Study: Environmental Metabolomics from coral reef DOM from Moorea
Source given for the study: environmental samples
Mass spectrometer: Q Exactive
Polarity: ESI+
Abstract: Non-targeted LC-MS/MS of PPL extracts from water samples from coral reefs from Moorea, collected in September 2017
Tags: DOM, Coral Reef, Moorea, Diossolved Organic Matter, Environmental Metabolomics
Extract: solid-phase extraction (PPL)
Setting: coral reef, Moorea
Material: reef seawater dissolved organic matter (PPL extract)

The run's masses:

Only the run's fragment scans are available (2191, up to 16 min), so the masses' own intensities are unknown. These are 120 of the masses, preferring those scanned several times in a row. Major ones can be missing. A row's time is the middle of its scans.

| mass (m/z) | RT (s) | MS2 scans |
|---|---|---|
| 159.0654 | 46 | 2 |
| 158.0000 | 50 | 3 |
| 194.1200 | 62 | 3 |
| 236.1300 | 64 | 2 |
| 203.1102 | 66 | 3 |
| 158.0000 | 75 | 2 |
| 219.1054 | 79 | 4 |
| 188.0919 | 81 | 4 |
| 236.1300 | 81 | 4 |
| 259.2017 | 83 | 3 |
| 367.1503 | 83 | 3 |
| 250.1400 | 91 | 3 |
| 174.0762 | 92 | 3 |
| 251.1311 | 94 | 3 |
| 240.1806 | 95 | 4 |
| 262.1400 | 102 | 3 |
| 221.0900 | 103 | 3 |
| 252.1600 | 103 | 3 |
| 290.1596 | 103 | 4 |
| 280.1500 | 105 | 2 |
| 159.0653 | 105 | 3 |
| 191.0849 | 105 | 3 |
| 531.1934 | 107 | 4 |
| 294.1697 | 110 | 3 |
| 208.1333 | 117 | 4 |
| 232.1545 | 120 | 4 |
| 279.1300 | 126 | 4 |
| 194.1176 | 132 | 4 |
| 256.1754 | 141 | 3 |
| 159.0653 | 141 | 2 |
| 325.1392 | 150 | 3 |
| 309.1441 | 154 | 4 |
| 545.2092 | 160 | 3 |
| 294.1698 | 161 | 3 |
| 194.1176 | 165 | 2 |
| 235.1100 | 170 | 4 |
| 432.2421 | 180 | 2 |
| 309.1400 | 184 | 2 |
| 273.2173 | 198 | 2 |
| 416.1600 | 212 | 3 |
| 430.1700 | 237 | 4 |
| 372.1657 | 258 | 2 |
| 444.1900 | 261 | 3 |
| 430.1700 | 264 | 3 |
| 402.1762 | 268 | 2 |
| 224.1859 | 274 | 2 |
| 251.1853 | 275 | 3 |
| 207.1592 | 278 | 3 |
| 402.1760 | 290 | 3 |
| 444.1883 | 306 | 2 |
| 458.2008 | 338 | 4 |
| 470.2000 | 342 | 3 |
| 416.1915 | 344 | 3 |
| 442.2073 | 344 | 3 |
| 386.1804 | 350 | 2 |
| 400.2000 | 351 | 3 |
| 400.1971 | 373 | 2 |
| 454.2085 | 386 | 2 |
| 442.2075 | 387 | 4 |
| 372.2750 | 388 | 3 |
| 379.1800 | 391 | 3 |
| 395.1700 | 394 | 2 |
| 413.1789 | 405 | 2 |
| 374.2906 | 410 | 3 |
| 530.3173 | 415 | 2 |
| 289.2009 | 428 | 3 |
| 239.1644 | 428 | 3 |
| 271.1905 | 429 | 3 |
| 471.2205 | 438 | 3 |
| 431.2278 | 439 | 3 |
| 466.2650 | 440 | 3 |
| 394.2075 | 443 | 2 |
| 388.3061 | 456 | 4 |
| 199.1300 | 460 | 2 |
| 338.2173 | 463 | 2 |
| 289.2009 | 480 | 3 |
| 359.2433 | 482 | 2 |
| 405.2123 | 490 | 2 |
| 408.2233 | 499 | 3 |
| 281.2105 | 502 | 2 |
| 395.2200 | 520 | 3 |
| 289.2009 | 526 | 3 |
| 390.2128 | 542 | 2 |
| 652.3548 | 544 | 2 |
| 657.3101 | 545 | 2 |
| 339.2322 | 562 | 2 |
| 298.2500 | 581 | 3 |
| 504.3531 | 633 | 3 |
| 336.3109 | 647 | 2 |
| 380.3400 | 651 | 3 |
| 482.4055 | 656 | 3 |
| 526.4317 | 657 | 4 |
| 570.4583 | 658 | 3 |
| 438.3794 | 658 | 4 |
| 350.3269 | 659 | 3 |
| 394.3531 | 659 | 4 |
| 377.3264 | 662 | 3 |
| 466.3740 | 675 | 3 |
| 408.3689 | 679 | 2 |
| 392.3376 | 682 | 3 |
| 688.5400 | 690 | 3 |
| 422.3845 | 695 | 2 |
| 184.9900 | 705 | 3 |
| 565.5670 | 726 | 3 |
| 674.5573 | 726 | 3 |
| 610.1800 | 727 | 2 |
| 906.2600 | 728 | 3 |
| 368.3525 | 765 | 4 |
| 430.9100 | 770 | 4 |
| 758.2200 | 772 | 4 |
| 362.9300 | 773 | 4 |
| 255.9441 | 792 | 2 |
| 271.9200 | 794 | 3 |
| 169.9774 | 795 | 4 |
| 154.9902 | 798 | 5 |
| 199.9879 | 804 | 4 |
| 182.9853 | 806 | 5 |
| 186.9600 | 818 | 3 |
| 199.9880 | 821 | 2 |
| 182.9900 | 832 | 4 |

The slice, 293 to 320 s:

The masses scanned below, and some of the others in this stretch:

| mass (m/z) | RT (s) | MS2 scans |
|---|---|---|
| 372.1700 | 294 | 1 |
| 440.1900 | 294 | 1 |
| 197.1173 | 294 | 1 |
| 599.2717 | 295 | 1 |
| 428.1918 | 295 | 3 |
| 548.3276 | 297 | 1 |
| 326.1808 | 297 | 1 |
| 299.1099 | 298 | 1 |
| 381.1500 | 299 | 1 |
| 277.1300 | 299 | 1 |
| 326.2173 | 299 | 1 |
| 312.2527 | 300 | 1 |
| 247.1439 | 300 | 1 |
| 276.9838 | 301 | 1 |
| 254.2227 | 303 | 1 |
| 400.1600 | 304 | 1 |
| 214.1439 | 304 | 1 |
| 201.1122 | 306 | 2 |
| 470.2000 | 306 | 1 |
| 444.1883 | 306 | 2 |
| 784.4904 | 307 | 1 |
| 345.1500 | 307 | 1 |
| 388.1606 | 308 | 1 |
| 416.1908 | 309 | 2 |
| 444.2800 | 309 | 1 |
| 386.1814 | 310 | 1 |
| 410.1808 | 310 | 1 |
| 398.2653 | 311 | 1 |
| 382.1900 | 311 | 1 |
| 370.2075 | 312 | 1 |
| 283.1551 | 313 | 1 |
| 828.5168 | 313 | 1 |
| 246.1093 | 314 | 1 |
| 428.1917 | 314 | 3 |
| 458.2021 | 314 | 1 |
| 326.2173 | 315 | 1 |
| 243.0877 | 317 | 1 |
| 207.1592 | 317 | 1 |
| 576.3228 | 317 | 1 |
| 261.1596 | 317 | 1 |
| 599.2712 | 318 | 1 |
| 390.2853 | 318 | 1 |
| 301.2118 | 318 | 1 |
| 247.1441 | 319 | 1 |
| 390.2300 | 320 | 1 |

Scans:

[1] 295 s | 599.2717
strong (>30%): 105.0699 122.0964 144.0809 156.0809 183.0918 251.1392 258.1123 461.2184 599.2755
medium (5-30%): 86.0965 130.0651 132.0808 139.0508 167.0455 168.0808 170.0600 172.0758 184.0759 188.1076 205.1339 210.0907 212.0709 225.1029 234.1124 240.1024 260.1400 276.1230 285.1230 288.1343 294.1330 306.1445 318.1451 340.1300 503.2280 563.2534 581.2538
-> Low-mass fragments fit 156.0809 C11H10N+, 144.0809 C10H10N+, 139.0508 C6H7N2O2+, 132.0808 C9H10N+, 130.0651 C9H8N+, 122.0964 C8H12N+, 105.0699 C8H9+, 86.0965 C5H12N+. Tentative formulas, best first: C30H39N4O9+, score 0.12.

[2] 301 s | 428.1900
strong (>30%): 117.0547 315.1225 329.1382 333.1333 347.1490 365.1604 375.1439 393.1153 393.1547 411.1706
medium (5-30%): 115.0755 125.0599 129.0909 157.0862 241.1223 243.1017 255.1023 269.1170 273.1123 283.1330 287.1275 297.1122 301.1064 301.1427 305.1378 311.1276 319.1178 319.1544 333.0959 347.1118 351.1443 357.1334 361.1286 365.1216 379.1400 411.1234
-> Likely formula C20H26O9 ([M+NH4]+, ion C20H30NO9+). Estimated probability 0.95.
Peaks: 393.1547 C20H25O8+ loss of H2O + NH3; 379.1400 C19H23O8+; 375.1439 C20H23O7+ loss of 2 H2O + NH3; 365.1604 C19H25O7+ loss of CH5NO2; 361.1286 C19H21O7+; 357.1334 C20H21O6+; 351.1443 C18H23O7+ loss of C2H7NO2; 347.1490 C19H23O6+; 347.1118 C18H19O7+; 333.1333 C18H21O6+; 329.1382 C19H21O5+; 319.1544 C18H23O5+; 319.1178 C17H19O6+; 315.1225 C18H19O5+; 311.1276 C19H19O4+; 305.1378 C17H21O5+; 301.1427 C18H21O4+; 301.1064 C17H17O5+; 297.1122 C18H17O4+; 287.1275 C17H19O4+; 283.1330 C18H19O3+; 269.1170 C17H17O3+; 157.0862 C8H13O3+; 129.0909 C7H13O2+; 125.0599 C7H9O2+; 117.0547 C5H9O3+; 115.0755 C6H11O2+

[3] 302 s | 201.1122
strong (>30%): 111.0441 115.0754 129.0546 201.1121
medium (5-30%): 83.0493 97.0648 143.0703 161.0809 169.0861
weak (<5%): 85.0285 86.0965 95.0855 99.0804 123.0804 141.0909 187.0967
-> The ion is C10H17O4+. Estimated probability 1.00.
Peaks: 201.1121 C10H17O4+ (precursor); 169.0861 C9H13O3+ loss of CH4O; 161.0809 C7H13O4+ loss of C3H4; 143.0703 C7H11O3+ loss of C3H6O; 129.0546 C6H9O3+ loss of C4H8O; 115.0754 C6H11O2+ loss of C4H6O2; 111.0441 C6H7O2+ loss of C4H10O2; 97.0648 C6H9O+; 83.0493 C5H7O+

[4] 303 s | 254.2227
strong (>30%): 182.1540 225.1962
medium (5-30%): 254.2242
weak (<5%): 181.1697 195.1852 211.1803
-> Tentative formulas, best first: C14H28N3O+, score 0.84. The first would be C14H27N3O as [M+H]+. Under C14H28N3O+: assigned product ions: 225.1962 C13H25N2O+, 182.1540 C11H20NO+.

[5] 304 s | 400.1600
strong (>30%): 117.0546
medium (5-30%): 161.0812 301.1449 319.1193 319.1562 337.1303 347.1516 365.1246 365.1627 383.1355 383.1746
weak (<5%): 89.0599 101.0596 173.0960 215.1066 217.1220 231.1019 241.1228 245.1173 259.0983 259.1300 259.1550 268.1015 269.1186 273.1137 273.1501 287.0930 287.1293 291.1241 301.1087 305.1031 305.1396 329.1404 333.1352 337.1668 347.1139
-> Likely formula C18H22O9 ([M+NH4]+, ion C18H26NO9+). Estimated probability 0.95.
Peaks: 161.0812 C7H13O4+; 117.0546 C5H9O3+

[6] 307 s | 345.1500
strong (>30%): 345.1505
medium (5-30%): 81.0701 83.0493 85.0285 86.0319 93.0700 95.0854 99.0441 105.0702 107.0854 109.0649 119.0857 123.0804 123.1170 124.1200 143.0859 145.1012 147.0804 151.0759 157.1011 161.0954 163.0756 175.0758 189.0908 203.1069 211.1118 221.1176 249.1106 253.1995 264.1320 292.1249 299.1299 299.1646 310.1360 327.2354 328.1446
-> Low-mass fragments fit 157.1011 C12H13+, 151.0759 C9H11O2+, 145.1012 C11H13+, 143.0859 C11H11+, 123.1170 C9H15+, 123.0804 C8H11O+, 119.0857 C9H11+, 109.0649 C7H9O+, 107.0854 C8H11+, 105.0702 C8H9+, 99.0441 C5H7O2+, 95.0854 C7H11+, 93.0700 C7H9+, 85.0285 C4H5O2+, 83.0493 C5H7O+, 81.0701 C6H9+.

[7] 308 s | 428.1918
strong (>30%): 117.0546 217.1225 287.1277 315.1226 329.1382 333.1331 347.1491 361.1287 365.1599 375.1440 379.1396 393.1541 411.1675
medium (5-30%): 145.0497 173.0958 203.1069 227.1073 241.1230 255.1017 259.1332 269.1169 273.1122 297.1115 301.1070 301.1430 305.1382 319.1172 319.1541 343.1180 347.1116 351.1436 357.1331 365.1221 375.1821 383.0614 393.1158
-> Likely formula C20H26O9 ([M+NH4]+, ion C20H30NO9+). Estimated probability 0.96.
Peaks: 393.1541 C20H25O8+ loss of H2O + NH3; 379.1396 C19H23O8+; 375.1440 C20H23O7+ loss of 2 H2O + NH3; 365.1599 C19H25O7+ loss of CH5NO2; 365.1221 C18H21O8+; 361.1287 C19H21O7+; 357.1331 C20H21O6+; 351.1436 C18H23O7+ loss of C2H7NO2; 347.1491 C19H23O6+; 347.1116 C18H19O7+; 343.1180 C19H19O6+; 333.1331 C18H21O6+; 329.1382 C19H21O5+; 319.1541 C18H23O5+; 319.1172 C17H19O6+; 315.1226 C18H19O5+; 305.1382 C17H21O5+; 301.1430 C18H21O4+; 301.1070 C17H17O5+; 297.1115 C18H17O4+; 287.1277 C17H19O4+; 269.1169 C17H17O3+; 259.1332 C16H19O3+; 227.1073 C15H15O2+; 217.1225 C14H17O2+; 203.1069 C13H15O2+; 173.0958 C12H13O+; 145.0497 C6H9O4+; 117.0546 C5H9O3+

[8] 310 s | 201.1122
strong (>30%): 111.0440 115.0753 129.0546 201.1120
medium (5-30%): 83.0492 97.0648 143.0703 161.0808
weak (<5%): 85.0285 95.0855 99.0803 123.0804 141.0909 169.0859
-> The ion is C10H17O4+. Estimated probability 1.00.
Peaks: 201.1120 C10H17O4+ (precursor); 169.0859 C9H13O3+ loss of CH4O; 161.0808 C7H13O4+ loss of C3H4; 143.0703 C7H11O3+ loss of C3H6O; 129.0546 C6H9O3+ loss of C4H8O; 115.0753 C6H11O2+ loss of C4H6O2; 111.0440 C6H7O2+ loss of C4H10O2; 97.0648 C6H9O+; 83.0492 C5H7O+

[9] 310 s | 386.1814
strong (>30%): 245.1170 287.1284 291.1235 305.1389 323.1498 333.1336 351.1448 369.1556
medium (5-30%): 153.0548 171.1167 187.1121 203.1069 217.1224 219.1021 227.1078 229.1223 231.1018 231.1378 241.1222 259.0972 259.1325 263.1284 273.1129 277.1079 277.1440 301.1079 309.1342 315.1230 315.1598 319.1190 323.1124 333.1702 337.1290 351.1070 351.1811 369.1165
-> Likely formula C18H24O8 ([M+NH4]+, ion C18H28NO8+). Estimated probability 0.97.
Peaks: 369.1556 C18H25O8+ loss of NH3; 351.1448 C18H23O7+ loss of H2O + NH3; 337.1290 C17H21O7+; 333.1336 C18H21O6+ loss of 2 H2O + NH3; 323.1498 C17H23O6+ loss of CH5NO2; 323.1124 C16H19O7+; 315.1230 C18H19O5+; 309.1342 C16H21O6+ loss of C2H7NO2; 305.1389 C17H21O5+; 301.1079 C17H17O5+; 291.1235 C16H19O5+; 287.1284 C17H19O4+; 277.1440 C16H21O4+; 277.1079 C15H17O5+; 273.1129 C16H17O4+; 263.1284 C15H19O4+; 259.1325 C16H19O3+; 259.0972 C15H15O4+; 245.1170 C15H17O3+; 241.1222 C16H17O2+; 231.1378 C15H19O2+; 229.1223 C15H17O2+; 227.1078 C15H15O2+; 219.1021 C13H15O3+; 217.1224 C14H17O2+; 203.1069 C13H15O2+; 187.1121 C13H15O+; 171.1167 C13H15+; 153.0548 C8H9O3+

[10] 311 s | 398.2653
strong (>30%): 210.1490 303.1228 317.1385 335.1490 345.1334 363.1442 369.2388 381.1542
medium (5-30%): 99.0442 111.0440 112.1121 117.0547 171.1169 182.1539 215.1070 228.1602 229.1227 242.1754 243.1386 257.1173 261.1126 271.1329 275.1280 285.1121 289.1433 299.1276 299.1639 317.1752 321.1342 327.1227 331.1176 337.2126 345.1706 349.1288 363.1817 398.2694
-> Low-mass fragments fit 171.1169 C13H15+, 117.0547 C5H9O3+, 112.1121 C7H14N+, 111.0440 C6H7O2+, 99.0442 C5H7O2+.

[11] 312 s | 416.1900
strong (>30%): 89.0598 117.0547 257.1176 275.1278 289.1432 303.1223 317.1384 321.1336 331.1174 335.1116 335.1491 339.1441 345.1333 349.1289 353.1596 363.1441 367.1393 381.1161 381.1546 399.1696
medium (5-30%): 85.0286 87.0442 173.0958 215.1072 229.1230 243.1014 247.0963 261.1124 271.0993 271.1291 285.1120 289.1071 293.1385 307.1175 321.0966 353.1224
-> Likely formula C19H26O9 ([M+NH4]+, ion C19H30NO9+). Estimated probability 0.98.
Peaks: 381.1546 C19H25O8+ loss of H2O + NH3; 367.1393 C18H23O8+; 363.1441 C19H23O7+ loss of 2 H2O + NH3; 353.1596 C18H25O7+ loss of CH5NO2; 353.1224 C17H21O8+; 349.1289 C18H21O7+; 345.1333 C19H21O6+; 339.1441 C17H23O7+ loss of C2H7NO2; 335.1491 C18H23O6+; 331.1174 C18H19O6+; 321.1336 C17H21O6+; 321.0966 C16H17O7+; 317.1384 C18H21O5+; 307.1175 C16H19O6+; 303.1223 C17H19O5+; 293.1385 C16H21O5+; 289.1432 C17H21O4+; 289.1071 C16H17O5+; 285.1120 C17H17O4+; 275.1278 C16H19O4+; 257.1176 C16H17O3+; 215.1072 C14H15O2+; 173.0958 C12H13O+; 117.0547 C5H9O3+; 89.0598 C4H9O2+; 87.0442 C4H7O2+; 85.0286 C4H5O2+

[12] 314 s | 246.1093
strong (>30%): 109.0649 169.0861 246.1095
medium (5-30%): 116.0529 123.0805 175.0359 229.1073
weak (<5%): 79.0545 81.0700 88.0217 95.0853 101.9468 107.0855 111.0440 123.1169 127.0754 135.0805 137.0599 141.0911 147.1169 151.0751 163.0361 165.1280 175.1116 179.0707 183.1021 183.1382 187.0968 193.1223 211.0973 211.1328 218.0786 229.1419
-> Low-mass fragments fit 169.0861 C9H13O3+, 141.0911 C8H13O2+, 135.0805 C9H11O+, 123.0805 C8H11O+, 111.0440 C6H7O2+, 109.0649 C7H9O+, 81.0700 C6H9+.

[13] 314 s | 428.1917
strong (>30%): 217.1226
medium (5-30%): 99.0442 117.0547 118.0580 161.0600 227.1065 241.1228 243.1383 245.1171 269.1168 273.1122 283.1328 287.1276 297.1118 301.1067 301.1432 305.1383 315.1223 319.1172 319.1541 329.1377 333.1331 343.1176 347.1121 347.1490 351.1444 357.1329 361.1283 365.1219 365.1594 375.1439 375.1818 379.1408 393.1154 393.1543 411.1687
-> Likely formula C20H26O9 ([M+NH4]+, ion C20H30NO9+). Estimated probability 0.90.
Peaks: 393.1543 C20H25O8+ loss of H2O + NH3; 375.1439 C20H23O7+ loss of 2 H2O + NH3; 365.1594 C19H25O7+ loss of CH5NO2; 361.1283 C19H21O7+; 357.1329 C20H21O6+; 351.1444 C18H23O7+ loss of C2H7NO2; 347.1490 C19H23O6+; 347.1121 C18H19O7+; 343.1176 C19H19O6+; 333.1331 C18H21O6+; 329.1377 C19H21O5+; 319.1541 C18H23O5+; 319.1172 C17H19O6+; 315.1223 C18H19O5+; 305.1383 C17H21O5+; 301.1432 C18H21O4+; 301.1067 C17H17O5+; 297.1118 C18H17O4+; 287.1276 C17H19O4+; 283.1328 C18H19O3+; 269.1168 C17H17O3+; 245.1171 C15H17O3+; 243.1383 C16H19O2+; 227.1065 C15H15O2+; 217.1226 C14H17O2+; 161.0600 C10H9O2+; 117.0547 C5H9O3+; 99.0442 C5H7O2+

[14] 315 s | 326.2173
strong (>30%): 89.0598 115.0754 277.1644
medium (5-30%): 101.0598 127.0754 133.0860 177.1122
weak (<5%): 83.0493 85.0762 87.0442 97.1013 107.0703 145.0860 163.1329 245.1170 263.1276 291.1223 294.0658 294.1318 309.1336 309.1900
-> Likely formula C14H28O7 ([M+NH4]+, ion C14H32NO7+). Estimated probability 0.99.
Peaks: 277.1644 C13H25O6+; 177.1122 C8H17O4+; 133.0860 C6H13O3+; 127.0754 C7H11O2+; 115.0754 C6H11O2+; 101.0598 C5H9O2+; 89.0598 C4H9O2+

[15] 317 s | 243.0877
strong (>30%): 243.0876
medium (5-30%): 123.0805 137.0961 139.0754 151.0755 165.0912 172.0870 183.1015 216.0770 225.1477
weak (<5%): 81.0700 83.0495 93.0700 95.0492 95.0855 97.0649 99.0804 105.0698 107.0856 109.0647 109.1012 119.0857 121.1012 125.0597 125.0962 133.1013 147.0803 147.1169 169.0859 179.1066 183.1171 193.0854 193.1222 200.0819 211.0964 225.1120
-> Likely lumichrome, Cc1cc2nc3[nH]c(=O)[nH]c(=O)c3nc2cc1C or a close isomer (C12H10N4O2, [M+H]+).

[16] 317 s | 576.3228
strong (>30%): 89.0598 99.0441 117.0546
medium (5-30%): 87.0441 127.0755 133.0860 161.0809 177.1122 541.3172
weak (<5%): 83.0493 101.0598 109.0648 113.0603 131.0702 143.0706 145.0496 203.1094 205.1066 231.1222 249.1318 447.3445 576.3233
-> Likely formula C24H46O14 ([M+NH4]+, ion C24H50NO14+). Estimated probability 0.78.
Peaks: 576.3233 C24H50NO14+ (precursor); 177.1122 C8H17O4+; 161.0809 C7H13O4+; 133.0860 C6H13O3+; 127.0755 C7H11O2+; 117.0546 C5H9O3+; 99.0441 C5H7O2+; 89.0598 C4H9O2+; 87.0441 C4H7O2+
Chance of each structure for C24H46O14 [M+NH4]+: 37% O=C(O)CCOCCOCCOCCOCCOCCOCCOCCOCCOCCOCCC(=O)O; 63% none of these

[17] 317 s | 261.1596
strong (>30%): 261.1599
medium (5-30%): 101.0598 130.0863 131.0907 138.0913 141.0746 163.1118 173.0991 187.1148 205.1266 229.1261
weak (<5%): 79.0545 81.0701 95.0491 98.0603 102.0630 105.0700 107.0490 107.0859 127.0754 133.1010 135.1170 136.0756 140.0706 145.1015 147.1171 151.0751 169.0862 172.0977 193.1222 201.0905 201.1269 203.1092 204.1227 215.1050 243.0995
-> Best ion formula, uncertain: C15H21N2O2+. This ion alone may not settle the call. Estimated probability 0.69.
Peaks: 261.1599 C15H21N2O2+ (precursor); 201.1269 C14H17O+ loss of CH4N2O; 201.0905 C13H13O2+ loss of C2H8N2; 193.1222 C12H17O2+ loss of C3H4N2; 163.1118 C11H15O+ loss of C4H6N2O; 151.0751 C9H11O2+; 147.1171 C11H15+; 145.1015 C11H13+; 140.0706 C7H10NO2+; 138.0913 C8H12NO+; 136.0756 C8H10NO+; 135.1170 C10H15+; 133.1010 C10H13+; 130.0863 C6H12NO2+; 127.0754 C7H11O2+; 107.0859 C8H11+; 107.0490 C7H7O+; 105.0700 C8H9+; 101.0598 C5H9O2+; 98.0603 C5H8NO+; 95.0491 C6H7O+; 81.0701 C6H9+; 79.0545 C6H7+

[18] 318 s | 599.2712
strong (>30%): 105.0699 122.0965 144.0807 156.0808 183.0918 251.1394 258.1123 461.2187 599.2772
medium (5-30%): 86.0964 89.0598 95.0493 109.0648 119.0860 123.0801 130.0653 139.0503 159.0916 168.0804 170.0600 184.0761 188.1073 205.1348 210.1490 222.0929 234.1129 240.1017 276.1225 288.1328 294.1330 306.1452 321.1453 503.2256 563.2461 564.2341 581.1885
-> Low-mass fragments fit 159.0916 C10H11N2+, 156.0808 C11H10N+, 144.0807 C10H10N+, 139.0503 C6H7N2O2+, 130.0653 C9H8N+, 123.0801 C8H11O+, 122.0965 C8H12N+, 119.0860 C9H11+, 109.0648 C7H9O+, 105.0699 C8H9+, 95.0493 C6H7O+, 89.0598 C4H9O2+, 86.0964 C5H12N+. Tentative formulas, best first: C30H39N4O9+, score 0.15.

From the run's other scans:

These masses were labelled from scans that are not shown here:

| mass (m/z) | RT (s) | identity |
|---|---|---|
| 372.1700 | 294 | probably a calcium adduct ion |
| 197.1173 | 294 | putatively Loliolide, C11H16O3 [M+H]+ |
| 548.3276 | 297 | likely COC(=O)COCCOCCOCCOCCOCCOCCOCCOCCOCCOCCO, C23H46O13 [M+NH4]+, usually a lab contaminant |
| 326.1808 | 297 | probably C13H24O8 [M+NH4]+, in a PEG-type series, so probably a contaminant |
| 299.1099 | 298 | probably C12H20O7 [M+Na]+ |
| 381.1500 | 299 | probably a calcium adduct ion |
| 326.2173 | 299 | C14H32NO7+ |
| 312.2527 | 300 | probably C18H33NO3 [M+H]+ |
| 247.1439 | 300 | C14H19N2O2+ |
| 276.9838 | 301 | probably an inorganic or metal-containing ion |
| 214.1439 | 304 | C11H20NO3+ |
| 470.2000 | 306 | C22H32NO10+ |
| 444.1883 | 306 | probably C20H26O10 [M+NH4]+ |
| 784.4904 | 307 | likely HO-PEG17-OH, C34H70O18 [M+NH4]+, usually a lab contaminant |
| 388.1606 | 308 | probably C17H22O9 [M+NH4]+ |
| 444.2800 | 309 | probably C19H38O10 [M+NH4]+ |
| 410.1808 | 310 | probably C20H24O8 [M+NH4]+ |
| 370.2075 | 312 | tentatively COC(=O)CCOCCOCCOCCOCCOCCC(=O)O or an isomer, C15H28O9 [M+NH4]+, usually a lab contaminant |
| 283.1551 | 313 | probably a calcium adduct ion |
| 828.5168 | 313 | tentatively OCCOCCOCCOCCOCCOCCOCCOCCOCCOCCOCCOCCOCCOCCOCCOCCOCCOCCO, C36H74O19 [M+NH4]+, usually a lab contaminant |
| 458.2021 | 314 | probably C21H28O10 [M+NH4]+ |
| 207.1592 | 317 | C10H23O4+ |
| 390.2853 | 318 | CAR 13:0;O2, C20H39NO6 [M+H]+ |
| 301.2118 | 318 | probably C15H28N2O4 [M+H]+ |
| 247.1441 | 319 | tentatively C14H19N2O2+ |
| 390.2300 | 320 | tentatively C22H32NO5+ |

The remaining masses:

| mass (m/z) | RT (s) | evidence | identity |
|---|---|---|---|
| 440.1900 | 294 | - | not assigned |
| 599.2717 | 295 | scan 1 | not assigned |
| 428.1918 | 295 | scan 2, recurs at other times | probably C20H26O9 [M+NH4]+ (perhaps background, or a peak's tail) |
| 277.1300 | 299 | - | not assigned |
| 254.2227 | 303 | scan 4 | not assigned |
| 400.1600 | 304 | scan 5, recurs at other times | probably C18H22O9 [M+NH4]+ (perhaps background, or a peak's tail) |
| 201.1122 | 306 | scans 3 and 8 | C10H17O4+ |
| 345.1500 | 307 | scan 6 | not assigned |
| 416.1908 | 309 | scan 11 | probably C19H26O9 [M+NH4]+ |
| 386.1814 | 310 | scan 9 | probably C18H24O8 [M+NH4]+ |
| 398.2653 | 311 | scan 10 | not assigned |
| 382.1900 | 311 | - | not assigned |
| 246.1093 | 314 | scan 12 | not assigned |
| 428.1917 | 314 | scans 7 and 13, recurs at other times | probably C20H26O9 [M+NH4]+ (perhaps background, or a peak's tail) |
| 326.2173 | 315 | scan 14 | probably C14H28O7 [M+NH4]+ |
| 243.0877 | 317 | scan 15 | likely lumichrome or an isomer, C12H10N4O2 [M+H]+ |
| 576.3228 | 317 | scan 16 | probably C24H46O14 [M+NH4]+ |
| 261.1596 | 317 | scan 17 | tentatively C15H21N2O2+ |
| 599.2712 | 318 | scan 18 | not assigned |